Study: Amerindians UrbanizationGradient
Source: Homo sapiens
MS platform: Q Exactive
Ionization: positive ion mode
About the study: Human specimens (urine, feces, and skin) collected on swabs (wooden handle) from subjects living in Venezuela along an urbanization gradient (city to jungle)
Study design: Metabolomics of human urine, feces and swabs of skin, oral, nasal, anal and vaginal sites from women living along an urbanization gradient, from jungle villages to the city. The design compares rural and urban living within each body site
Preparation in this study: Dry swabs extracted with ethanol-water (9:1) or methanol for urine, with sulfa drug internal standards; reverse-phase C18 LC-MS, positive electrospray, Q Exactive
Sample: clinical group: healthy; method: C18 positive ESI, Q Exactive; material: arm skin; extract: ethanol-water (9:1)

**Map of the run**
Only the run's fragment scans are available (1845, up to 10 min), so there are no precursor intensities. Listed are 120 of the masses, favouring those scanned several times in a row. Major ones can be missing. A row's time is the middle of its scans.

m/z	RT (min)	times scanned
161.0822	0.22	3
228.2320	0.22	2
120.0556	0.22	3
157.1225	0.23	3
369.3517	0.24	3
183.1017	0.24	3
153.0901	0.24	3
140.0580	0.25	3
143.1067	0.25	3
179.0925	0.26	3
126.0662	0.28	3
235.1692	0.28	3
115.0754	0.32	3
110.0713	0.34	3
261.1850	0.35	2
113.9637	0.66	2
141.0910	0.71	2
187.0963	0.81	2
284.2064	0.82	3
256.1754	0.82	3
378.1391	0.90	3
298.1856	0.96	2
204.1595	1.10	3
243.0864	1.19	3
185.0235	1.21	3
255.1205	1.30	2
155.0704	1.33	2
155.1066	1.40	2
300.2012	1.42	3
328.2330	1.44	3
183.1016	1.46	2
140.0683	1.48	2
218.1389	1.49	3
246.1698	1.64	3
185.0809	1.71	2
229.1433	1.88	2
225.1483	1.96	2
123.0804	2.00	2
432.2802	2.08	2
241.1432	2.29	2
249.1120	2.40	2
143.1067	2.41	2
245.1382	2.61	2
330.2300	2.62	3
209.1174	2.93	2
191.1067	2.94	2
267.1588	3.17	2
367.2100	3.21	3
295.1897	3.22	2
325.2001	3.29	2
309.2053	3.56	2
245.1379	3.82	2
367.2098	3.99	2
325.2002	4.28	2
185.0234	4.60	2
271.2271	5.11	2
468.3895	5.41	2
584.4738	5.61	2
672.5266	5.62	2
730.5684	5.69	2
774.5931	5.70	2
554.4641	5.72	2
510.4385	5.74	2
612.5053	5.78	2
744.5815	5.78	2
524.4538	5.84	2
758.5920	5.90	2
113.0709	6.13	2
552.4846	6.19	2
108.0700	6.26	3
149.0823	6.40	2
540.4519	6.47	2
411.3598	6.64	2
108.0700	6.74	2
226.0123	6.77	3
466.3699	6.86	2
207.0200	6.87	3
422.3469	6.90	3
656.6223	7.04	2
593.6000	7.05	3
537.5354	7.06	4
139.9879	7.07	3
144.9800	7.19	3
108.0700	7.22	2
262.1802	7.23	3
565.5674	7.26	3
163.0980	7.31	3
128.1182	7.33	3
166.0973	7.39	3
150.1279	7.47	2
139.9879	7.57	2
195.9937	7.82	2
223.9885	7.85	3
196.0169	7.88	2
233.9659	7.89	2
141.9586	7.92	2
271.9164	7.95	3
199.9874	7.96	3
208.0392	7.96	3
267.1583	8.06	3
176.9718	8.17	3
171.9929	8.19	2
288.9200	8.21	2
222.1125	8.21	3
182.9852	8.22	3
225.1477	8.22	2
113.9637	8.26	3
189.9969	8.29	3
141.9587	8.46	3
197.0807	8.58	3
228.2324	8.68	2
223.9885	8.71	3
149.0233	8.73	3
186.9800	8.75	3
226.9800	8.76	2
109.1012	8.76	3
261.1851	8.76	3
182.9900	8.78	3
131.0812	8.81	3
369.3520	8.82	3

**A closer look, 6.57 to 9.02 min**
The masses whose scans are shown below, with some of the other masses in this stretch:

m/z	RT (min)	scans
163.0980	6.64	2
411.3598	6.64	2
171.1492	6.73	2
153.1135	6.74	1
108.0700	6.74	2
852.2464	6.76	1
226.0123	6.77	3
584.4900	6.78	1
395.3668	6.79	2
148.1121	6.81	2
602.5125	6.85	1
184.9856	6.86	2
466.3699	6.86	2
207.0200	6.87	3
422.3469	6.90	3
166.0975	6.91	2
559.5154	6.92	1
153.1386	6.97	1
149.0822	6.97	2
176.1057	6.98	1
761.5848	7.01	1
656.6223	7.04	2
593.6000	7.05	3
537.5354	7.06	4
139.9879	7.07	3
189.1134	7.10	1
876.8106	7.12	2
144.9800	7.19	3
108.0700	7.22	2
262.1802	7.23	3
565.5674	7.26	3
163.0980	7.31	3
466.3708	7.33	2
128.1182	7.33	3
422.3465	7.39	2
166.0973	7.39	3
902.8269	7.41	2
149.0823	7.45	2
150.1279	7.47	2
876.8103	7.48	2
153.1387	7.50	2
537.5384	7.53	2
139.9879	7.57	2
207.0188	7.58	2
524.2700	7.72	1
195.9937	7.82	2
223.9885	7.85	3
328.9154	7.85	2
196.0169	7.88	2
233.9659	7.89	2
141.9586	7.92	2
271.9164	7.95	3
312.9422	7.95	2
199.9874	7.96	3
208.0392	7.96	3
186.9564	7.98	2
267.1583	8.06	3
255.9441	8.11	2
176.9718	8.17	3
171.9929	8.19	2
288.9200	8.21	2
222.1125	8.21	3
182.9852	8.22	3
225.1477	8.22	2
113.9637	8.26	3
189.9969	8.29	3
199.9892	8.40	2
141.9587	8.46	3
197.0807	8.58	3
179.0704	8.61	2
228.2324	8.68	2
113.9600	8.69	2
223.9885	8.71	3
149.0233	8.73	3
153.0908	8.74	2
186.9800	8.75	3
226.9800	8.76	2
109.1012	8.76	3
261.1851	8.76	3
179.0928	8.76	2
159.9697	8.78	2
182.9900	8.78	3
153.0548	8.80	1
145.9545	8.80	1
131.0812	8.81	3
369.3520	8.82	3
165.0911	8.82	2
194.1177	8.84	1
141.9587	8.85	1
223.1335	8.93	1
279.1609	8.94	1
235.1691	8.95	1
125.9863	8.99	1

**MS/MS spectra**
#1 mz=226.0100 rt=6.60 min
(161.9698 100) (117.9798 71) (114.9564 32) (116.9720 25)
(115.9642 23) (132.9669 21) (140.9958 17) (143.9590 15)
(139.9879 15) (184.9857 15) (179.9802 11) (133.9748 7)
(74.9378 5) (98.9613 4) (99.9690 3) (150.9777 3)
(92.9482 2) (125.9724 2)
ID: Reads as inorganic or metal-containing ion. (p = 0.80)

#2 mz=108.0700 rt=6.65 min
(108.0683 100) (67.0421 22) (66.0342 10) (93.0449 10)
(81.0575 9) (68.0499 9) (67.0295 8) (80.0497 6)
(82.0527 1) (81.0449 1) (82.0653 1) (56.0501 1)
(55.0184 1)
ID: Low-mass fragments fit 93.0449 C5H5N2+, 81.0449 C4H5N2+, 80.0497 C5H6N+, 68.0499 C4H6N+, 67.0295 C3H3N2+, 66.0342 C4H4N+.

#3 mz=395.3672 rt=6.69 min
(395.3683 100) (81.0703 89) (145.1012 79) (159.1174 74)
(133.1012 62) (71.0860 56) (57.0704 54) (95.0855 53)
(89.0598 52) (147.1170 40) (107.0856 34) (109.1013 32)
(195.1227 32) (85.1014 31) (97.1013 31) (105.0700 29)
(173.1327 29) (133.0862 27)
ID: C29H47+; most likely C29H50O2 as [M+H-2H2O]+. No structure assigned. (p = 0.85).
Annotated peaks: 395.3683: C29H47+ (precursor); 173.1327: C13H17+; 159.1174: C12H15+; 147.1170: C11H15+; 145.1012: C11H13+; 133.1012: C10H13+; 109.1013: C8H13+; 107.0856: C8H11+; 105.0700: C8H9+; 97.1013: C7H13+; 95.0855: C7H11+; 85.1014: C6H13+; 81.0703: C6H9+; 71.0860: C5H11+; 57.0704: C4H9+

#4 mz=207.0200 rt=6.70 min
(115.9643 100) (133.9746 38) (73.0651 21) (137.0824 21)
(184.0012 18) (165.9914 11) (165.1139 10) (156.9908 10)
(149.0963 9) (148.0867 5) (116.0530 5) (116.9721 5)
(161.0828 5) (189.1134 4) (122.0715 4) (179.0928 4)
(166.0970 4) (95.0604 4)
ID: No confident match or formula.

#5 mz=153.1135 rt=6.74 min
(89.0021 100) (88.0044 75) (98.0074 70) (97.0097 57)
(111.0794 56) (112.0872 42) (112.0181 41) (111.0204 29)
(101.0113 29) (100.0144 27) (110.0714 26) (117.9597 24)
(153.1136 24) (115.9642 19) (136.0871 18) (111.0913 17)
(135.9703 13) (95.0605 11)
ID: Tentative composition C7H13N4+. Some main peaks are unassigned, so the spectrum may be mixed.

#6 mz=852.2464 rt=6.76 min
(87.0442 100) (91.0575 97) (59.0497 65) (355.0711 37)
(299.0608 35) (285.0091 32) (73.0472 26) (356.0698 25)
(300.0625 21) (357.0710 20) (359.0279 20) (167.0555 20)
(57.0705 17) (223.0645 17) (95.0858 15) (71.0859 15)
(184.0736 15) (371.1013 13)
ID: Reads as siloxane background ion. This scan alone may not settle the call. (p = 0.93)

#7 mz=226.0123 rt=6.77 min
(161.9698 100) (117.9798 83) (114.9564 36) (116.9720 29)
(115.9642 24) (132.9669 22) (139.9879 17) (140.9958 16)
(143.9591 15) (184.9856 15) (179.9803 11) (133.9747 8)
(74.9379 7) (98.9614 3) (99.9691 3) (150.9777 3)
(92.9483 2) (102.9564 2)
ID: Reads as inorganic or metal-containing ion. (p = 0.80)

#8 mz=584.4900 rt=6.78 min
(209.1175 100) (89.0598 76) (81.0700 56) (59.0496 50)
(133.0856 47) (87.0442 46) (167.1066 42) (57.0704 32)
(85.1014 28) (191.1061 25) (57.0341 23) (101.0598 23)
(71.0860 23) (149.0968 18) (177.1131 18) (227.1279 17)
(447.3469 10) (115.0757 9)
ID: Low-mass fragments fit 149.0968 C10H13O+, 115.0757 C6H11O2+, 89.0598 C4H9O2+, 87.0442 C4H7O2+, 85.1014 C6H13+, 81.0700 C6H9+, 71.0860 C5H11+, 59.0496 C3H7O+, 57.0704 C4H9+, 57.0341 C3H5O+.

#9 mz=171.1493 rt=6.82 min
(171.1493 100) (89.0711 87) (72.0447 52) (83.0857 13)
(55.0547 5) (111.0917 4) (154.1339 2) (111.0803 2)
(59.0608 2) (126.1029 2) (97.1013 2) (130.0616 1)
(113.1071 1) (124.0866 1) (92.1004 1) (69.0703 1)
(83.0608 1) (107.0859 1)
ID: C9H19N2O+; most likely C9H18N2O as [M+H]+. No structure assigned. (p = 0.90).
Chance of each structure for C9H18N2O [M+H]+: 3-Cyclohexyl-1,1-dimethylurea, CN(C)C(=O)NC1CCCCC1: 28%; other: 72%
Annotated peaks: 171.1493: C9H19N2O+ (precursor); 111.0917: C6H11N2+ (loss of C3H8O); 89.0711: C3H9N2O+ (loss of C6H10); 83.0857: C6H11+ (loss of C3H8N2O); 72.0447: C3H6NO+ (loss of C6H13N); 55.0547: C4H7+ (loss of C5H12N2O)

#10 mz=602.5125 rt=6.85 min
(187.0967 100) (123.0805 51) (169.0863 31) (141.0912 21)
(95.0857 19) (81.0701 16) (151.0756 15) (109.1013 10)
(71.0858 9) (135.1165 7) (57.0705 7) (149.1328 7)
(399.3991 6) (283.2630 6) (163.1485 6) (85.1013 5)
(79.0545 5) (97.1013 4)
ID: C38H68NO4+; most likely C38H64O4 as [M+NH4]+. No structure assigned. (p = 0.77).
Annotated peaks: 399.3991: C29H51+; 283.2630: C18H35O2+; 187.0967: C9H15O4+; 169.0863: C9H13O3+; 163.1485: C12H19+; 151.0756: C9H11O2+; 149.1328: C11H17+; 141.0912: C8H13O2+; 135.1165: C10H15+; 123.0805: C8H11O+; 109.1013: C8H13+; 97.1013: C7H13+; 95.0857: C7H11+; 85.1013: C6H13+; 81.0701: C6H9+; 79.0545: C6H7+; 71.0858: C5H11+; 57.0705: C4H9+

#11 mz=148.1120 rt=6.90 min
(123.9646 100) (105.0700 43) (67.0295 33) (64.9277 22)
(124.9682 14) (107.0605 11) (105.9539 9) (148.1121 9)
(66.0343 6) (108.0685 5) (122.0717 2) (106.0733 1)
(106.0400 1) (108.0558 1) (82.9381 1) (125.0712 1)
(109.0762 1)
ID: Composition C10H14N+; not identified further. This scan alone may not settle the call. Some main peaks are unassigned, so the spectrum may be mixed.

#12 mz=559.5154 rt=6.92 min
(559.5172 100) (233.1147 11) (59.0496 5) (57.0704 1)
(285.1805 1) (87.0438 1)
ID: Low-mass fragments fit 87.0438 C4H7O2+, 59.0496 C3H7O+, 57.0704 C4H9+.

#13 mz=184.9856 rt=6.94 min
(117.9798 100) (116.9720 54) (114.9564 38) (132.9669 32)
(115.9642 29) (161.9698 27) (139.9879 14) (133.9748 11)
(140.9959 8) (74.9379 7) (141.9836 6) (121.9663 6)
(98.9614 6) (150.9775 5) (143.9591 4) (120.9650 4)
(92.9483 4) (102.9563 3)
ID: Reads as inorganic or metal-containing ion. (p = 0.80)

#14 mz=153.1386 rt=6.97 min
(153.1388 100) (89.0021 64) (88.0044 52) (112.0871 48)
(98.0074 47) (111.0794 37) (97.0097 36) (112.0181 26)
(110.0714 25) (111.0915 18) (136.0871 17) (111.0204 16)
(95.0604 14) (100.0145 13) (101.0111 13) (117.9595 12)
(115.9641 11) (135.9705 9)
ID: Composition C9H17N2+; not identified further. This ion alone may not settle the call. Some main peaks are unassigned, so the spectrum may be mixed.

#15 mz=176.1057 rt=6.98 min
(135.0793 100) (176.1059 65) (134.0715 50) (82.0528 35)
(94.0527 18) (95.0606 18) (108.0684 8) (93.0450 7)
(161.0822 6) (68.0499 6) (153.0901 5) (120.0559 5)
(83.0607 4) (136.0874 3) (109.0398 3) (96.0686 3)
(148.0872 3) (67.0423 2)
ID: Tentative composition C9H15NNaO+. This ion alone may not settle the call.

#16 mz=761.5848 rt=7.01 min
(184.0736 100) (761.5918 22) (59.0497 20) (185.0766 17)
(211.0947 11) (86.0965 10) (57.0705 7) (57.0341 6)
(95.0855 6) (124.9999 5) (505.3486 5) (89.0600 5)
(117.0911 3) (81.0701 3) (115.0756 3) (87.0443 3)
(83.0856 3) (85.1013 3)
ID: Low-mass fragments fit 95.0855 C7H11+, 86.0965 C5H12N+, 59.0497 C3H7O+, 57.0705 C4H9+, 57.0341 C3H5O+.

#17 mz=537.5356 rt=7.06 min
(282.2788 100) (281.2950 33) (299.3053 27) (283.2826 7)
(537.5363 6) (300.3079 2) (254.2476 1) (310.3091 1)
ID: [M+H]+ of C34H68N2O2; a weak lead is N-[2-(hexadecanoylamino)ethyl]hexadecanamide, CCCCCCCCCCCCCCCC(=O)NCCNC(=O)CCCCCCCCCCCCCCC or something close to it. (p = 0.68).
Annotated peaks: 537.5363: C34H69N2O2+ (precursor); 299.3053: C18H39N2O+; 282.2788: C18H36NO+; 281.2950: C18H37N2+

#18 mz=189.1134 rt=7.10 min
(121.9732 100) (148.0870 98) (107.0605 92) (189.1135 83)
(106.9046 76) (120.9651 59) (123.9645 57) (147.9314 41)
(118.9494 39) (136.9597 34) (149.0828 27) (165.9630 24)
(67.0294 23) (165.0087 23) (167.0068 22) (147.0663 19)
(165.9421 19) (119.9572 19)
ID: Tentative composition C10H13N4+. The call may need more than this one scan. Some main peaks are unassigned, so the spectrum may be mixed.

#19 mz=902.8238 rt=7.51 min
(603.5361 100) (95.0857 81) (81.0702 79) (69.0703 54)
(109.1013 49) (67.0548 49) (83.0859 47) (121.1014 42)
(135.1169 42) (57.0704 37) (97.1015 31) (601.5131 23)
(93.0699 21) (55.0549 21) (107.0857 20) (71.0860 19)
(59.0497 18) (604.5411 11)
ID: Low-mass fragments fit 135.1169 C10H15+, 121.1014 C9H13+, 109.1013 C8H13+, 107.0857 C8H11+, 97.1015 C7H13+, 95.0857 C7H11+, 93.0699 C7H9+, 83.0859 C6H11+, 81.0702 C6H9+, 71.0860 C5H11+, 69.0703 C5H9+, 67.0548 C5H7+, 59.0497 C3H7O+, 57.0704 C4H9+, 55.0549 C4H7+.

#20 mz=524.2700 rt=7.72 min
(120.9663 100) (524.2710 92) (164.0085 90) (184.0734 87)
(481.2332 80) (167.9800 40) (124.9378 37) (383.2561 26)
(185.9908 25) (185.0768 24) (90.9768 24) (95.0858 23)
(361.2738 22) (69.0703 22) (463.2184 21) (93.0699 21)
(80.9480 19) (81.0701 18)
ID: Low-mass fragments fit 95.0858 C7H11+, 93.0699 C7H9+, 81.0701 C6H9+, 69.0703 C5H9+.

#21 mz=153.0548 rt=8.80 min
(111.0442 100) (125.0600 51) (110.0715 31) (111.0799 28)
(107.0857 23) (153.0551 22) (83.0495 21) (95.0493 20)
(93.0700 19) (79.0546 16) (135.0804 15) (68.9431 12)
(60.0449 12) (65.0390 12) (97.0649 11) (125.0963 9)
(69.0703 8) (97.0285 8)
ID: C8H9O3+; most likely C8H8O3 as [M+H]+. No structure assigned. (p = 0.76).
Chance of each structure for C8H8O3 [M+H]+: Vanillin, COc1cc(C=O)ccc1O: 15%; Ortho-Vanillin, COc1cccc(C=O)c1O: 3%; other: 82%
Annotated peaks: 153.0551: C8H9O3+ (precursor); 125.0600: C7H9O2+ (loss of CO); 111.0442: C6H7O2+ (loss of C2H2O); 97.0649: C6H9O+ (loss of C2O2); 97.0285: C5H5O2+ (loss of C3H4O); 95.0493: C6H7O+ (loss of C2H2O2); 83.0495: C5H7O+ (loss of C3H2O2); 79.0546: C6H7+ (loss of C2H2O3); 69.0703: C5H9+ (loss of C3O3); 65.0390: C5H5+ (loss of C3H4O3)

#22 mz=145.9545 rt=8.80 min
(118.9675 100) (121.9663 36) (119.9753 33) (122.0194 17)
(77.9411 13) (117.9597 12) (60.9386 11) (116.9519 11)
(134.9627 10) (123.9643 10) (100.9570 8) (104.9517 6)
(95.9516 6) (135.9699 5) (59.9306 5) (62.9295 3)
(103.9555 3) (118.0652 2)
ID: Reads as inorganic or metal-containing ion. (p = 0.80)

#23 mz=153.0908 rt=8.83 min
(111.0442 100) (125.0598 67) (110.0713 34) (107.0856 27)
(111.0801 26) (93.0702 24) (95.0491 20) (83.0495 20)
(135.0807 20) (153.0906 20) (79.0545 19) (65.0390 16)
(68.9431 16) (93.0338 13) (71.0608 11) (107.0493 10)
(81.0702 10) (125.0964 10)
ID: Tentative composition C9H13O2+. (p = 0.78).
Annotated peaks: 153.0906: C9H13O2+ (precursor); 135.0807: C9H11O+ (loss of H2O); 125.0964: C8H13O+ (loss of CO); 125.0598: C7H9O2+ (loss of C2H4); 111.0801: C7H11O+ (loss of C2H2O); 111.0442: C6H7O2+ (loss of C3H6); 107.0856: C8H11+ (loss of CH2O2); 107.0493: C7H7O+ (loss of C2H6O); 95.0491: C6H7O+ (loss of C3H6O); 93.0702: C7H9+ (loss of C2H4O2); 93.0338: C6H5O+ (loss of C3H8O); 83.0495: C5H7O+ (loss of C4H6O); 81.0702: C6H9+ (loss of C3H4O2); 79.0545: C6H7+ (loss of C3H6O2); 65.0390: C5H5+ (loss of C4H8O2)

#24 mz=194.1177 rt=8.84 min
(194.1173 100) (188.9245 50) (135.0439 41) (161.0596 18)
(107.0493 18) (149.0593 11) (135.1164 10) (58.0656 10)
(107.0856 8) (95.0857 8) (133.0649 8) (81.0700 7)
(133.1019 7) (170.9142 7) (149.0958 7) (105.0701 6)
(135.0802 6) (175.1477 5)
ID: Tentative composition C11H16NO2+. (p = 0.89).
Annotated peaks: 194.1173: C11H16NO2+ (precursor); 149.0958: C10H13O+ (loss of CH3NO); 149.0593: C9H9O2+ (loss of C2H7N); 135.1164: C10H15+ (loss of CHNO2); 135.0802: C9H11O+ (loss of C2H5NO); 135.0439: C8H7O2+ (loss of C3H9N); 133.1019: C10H13+ (loss of CH3NO2); 133.0649: C9H9O+ (loss of C2H7NO); 107.0856: C8H11+ (loss of C3H5NO2); 107.0493: C7H7O+ (loss of C4H9NO); 105.0701: C8H9+ (loss of C3H7NO2); 95.0857: C7H11+ (loss of C4H5NO2); 81.0700: C6H9+ (loss of C5H7NO2); 58.0656: C3H8N+ (loss of C8H8O2)

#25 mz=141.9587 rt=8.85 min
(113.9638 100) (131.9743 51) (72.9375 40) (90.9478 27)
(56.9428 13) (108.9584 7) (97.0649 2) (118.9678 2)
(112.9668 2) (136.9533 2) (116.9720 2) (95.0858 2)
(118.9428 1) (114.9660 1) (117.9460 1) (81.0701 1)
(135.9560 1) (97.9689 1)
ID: Reads as inorganic or metal-containing ion. (p = 0.80)

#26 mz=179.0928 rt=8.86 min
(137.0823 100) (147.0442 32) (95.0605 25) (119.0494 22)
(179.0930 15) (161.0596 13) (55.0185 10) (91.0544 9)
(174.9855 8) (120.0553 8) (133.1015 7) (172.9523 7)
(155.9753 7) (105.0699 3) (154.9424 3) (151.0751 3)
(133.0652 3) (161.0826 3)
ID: C8H11N4O+; most likely C8H10N4O as [M+H]+. No structure assigned. This scan alone may not settle the call. (p = 0.85).
Annotated peaks: 179.0930: C8H11N4O+ (precursor); 161.0596: C8H7N3O+•; 137.0823: C6H9N4+ (loss of C2H2O); 95.0605: C5H7N2+ (loss of C3H4N2O); 55.0185: C3H3O+ (loss of C5H8N4)

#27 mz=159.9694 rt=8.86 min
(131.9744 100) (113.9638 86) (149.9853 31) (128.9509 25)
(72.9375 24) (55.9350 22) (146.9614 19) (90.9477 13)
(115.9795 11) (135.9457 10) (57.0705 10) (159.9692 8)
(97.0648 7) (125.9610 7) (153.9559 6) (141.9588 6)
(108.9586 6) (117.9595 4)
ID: Reads as inorganic or metal-containing ion. (p = 0.80)

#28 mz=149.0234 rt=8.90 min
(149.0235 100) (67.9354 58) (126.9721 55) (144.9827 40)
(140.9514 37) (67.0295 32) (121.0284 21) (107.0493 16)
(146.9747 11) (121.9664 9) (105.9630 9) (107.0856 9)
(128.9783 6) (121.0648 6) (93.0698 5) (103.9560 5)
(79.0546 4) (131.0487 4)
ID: Tentative composition C8H5O3+. This scan alone may not settle the call. Some main peaks are unassigned, so the spectrum may be mixed.

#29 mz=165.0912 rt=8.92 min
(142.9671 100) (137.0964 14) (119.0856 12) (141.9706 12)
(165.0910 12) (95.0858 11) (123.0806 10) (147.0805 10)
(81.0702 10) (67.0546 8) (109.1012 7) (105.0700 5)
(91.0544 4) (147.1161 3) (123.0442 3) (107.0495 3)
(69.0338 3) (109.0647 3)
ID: Composition C10H13O2+; not identified further. Some main peaks are unassigned, so the spectrum may be mixed.

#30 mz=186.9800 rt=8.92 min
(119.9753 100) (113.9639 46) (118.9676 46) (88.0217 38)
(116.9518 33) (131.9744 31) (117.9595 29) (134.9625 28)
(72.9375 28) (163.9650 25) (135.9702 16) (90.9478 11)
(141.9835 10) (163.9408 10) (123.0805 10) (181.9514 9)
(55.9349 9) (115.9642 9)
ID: Reads as inorganic or metal-containing ion. (p = 0.80)

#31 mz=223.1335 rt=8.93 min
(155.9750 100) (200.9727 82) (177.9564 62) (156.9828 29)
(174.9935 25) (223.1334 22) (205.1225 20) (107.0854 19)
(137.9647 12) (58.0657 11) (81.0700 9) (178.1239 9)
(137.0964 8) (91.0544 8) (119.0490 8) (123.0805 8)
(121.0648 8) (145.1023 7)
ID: Composition C13H19O3+; not identified further. This scan alone may not settle the call. Some main peaks are unassigned, so the spectrum may be mixed.

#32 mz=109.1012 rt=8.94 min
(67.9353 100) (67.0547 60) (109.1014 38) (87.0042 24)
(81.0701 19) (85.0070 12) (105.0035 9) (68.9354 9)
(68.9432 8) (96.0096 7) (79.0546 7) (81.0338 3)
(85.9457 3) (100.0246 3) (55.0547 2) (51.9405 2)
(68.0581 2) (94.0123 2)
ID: Composition C8H13+; not identified further. Some main peaks are unassigned, so the spectrum may be mixed.

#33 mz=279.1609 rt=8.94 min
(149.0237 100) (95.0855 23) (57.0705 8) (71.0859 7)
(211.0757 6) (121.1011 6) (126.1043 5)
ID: C16H23O4+; most likely C16H22O4 as [M+H]+. No structure assigned. (p = 0.96). Class: Benzene and substituted derivatives.
Annotated peaks: 149.0237: C8H5O3+ (loss of C8H18O); 121.1011: C9H13+ (loss of C7H10O4); 95.0855: C7H11+ (loss of C9H12O4); 71.0859: C5H11+; 57.0705: C4H9+

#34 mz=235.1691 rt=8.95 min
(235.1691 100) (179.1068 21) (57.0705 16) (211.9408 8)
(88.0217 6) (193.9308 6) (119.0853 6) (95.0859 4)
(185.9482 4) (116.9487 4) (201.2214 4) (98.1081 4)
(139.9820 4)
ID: [M+H]+ of C15H22O2; a weak lead is 3,5-Ditert-butyl-4-hydroxybenzaldehyde, CC(C)(C)c1cc(C=O)cc(C(C)(C)C)c1O or something close to it. (p = 0.60).
Chance of each structure for C15H22O2 [M+H]+: 3,5-Ditert-butyl-4-hydroxybenzaldehyde, CC(C)(C)c1cc(C=O)cc(C(C)(C)C)c1O: 39%; 3,5-Di-tert-butylsalicylaldehyde, CC(C)(C)c1cc(C=O)c(O)c(C(C)(C)C)c1: 8%; (2-butan-2-yl-6-propan-2-ylphenyl) acetate, CCC(C)c1cccc(C(C)C)c1OC(C)=O: 5%; other: 48%
Annotated peaks: 235.1691: C15H23O2+ (precursor); 179.1068: C11H15O2+ (loss of C4H8); 119.0853: C9H11+ (loss of C6H12O2); 95.0859: C7H11+ (loss of C8H12O2); 57.0705: C4H9+ (loss of C11H14O2)

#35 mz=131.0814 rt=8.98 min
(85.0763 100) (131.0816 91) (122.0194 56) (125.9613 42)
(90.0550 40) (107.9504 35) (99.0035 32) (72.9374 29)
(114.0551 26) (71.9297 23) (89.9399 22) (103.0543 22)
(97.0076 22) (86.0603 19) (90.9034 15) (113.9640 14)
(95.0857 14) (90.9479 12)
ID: Composition C5H11N2O2+; not identified further. Some main peaks are unassigned, so the spectrum may be mixed.

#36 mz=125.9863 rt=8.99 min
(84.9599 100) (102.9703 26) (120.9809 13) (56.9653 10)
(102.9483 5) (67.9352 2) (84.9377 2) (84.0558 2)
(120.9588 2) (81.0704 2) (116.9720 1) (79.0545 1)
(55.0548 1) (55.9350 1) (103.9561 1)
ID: Reads as calcium adduct ion (CaC3H4NO2+). (p = 0.65)

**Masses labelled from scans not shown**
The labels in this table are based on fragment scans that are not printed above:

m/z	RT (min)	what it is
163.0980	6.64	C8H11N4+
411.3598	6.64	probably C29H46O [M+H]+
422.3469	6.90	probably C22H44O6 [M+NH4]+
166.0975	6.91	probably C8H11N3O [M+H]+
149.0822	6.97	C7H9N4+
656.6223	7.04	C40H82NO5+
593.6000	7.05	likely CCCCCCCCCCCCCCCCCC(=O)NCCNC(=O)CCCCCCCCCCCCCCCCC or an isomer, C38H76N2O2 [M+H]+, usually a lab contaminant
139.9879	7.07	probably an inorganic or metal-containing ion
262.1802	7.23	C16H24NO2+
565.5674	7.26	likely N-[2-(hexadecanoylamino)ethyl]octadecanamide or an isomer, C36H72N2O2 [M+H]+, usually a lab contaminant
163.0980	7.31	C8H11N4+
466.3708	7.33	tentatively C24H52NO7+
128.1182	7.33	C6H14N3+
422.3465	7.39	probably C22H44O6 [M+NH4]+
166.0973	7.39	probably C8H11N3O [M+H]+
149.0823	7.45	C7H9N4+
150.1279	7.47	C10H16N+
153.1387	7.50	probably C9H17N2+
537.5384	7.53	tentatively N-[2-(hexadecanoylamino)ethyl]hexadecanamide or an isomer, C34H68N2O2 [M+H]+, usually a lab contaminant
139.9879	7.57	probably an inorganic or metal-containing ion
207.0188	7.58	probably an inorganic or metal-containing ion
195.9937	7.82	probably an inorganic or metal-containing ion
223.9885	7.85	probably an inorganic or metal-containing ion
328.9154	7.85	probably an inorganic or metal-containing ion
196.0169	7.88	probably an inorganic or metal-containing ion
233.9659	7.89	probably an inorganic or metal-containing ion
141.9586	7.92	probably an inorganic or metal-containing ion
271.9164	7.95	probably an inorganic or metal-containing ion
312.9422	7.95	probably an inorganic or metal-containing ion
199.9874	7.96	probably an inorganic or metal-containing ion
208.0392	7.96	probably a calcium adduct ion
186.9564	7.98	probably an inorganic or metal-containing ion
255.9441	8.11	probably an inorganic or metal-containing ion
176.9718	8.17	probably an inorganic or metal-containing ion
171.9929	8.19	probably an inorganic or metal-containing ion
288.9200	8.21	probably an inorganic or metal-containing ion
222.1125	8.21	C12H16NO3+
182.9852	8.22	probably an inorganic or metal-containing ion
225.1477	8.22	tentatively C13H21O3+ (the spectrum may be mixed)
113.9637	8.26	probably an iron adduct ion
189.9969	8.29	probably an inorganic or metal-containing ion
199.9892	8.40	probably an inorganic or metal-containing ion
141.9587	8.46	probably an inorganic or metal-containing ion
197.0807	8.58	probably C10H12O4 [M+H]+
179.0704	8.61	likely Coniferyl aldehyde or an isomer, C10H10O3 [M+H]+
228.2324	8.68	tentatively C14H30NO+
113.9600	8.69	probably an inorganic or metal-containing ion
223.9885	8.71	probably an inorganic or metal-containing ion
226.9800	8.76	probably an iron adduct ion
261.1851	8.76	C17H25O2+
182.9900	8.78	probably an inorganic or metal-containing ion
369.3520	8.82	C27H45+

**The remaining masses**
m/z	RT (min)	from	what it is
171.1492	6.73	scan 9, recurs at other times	probably C9H18N2O [M+H]+ (perhaps background, or a peak's tail)
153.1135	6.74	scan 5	tentatively C7H13N4+ (the spectrum may be mixed)
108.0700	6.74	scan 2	not assigned
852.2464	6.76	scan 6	probably a siloxane background ion
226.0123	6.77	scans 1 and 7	probably an inorganic or metal-containing ion
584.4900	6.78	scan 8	not assigned
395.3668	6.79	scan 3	probably C29H50O2 [M+H-2H2O]+
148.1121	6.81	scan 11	probably C10H14N+ (the spectrum may be mixed)
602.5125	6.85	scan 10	probably C38H64O4 [M+NH4]+
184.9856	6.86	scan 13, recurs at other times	probably an inorganic or metal-containing ion (perhaps background, or a peak's tail)
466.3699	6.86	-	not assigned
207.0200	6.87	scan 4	not assigned
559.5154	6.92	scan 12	not assigned
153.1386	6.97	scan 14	probably C9H17N2+ (the spectrum may be mixed)
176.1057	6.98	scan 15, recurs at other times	tentatively C9H15NNaO+ (perhaps background, or a peak's tail)
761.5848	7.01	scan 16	not assigned
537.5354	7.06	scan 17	tentatively N-[2-(hexadecanoylamino)ethyl]hexadecanamide or an isomer, C34H68N2O2 [M+H]+, usually a lab contaminant
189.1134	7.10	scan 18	tentatively C10H13N4+ (the spectrum may be mixed)
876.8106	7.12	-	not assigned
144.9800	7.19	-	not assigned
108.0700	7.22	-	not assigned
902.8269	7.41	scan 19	not assigned
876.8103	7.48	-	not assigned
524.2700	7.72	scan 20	not assigned
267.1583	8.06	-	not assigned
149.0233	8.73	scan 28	tentatively C8H5O3+ (the spectrum may be mixed)
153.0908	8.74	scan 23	tentatively C9H13O2+
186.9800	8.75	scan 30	probably an inorganic or metal-containing ion
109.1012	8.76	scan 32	probably C8H13+ (the spectrum may be mixed)
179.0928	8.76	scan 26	probably C8H10N4O [M+H]+
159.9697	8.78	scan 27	probably an inorganic or metal-containing ion
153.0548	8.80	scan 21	probably C8H8O3 [M+H]+
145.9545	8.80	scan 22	probably an inorganic or metal-containing ion
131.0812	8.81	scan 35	probably C5H11N2O2+ (the spectrum may be mixed)
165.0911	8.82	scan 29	probably C10H13O2+ (the spectrum may be mixed)
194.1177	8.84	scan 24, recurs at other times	tentatively C11H16NO2+ (perhaps background, or a peak's tail)
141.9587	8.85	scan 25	probably an inorganic or metal-containing ion
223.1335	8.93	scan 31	probably C13H19O3+ (the spectrum may be mixed)
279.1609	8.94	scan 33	probably C16H22O4 [M+H]+
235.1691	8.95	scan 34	tentatively 3,5-Ditert-butyl-4-hydroxybenzaldehyde or an isomer, C15H22O2 [M+H]+, usually a lab contaminant
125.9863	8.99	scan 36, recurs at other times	probably a calcium adduct ion (perhaps background, or a peak's tail)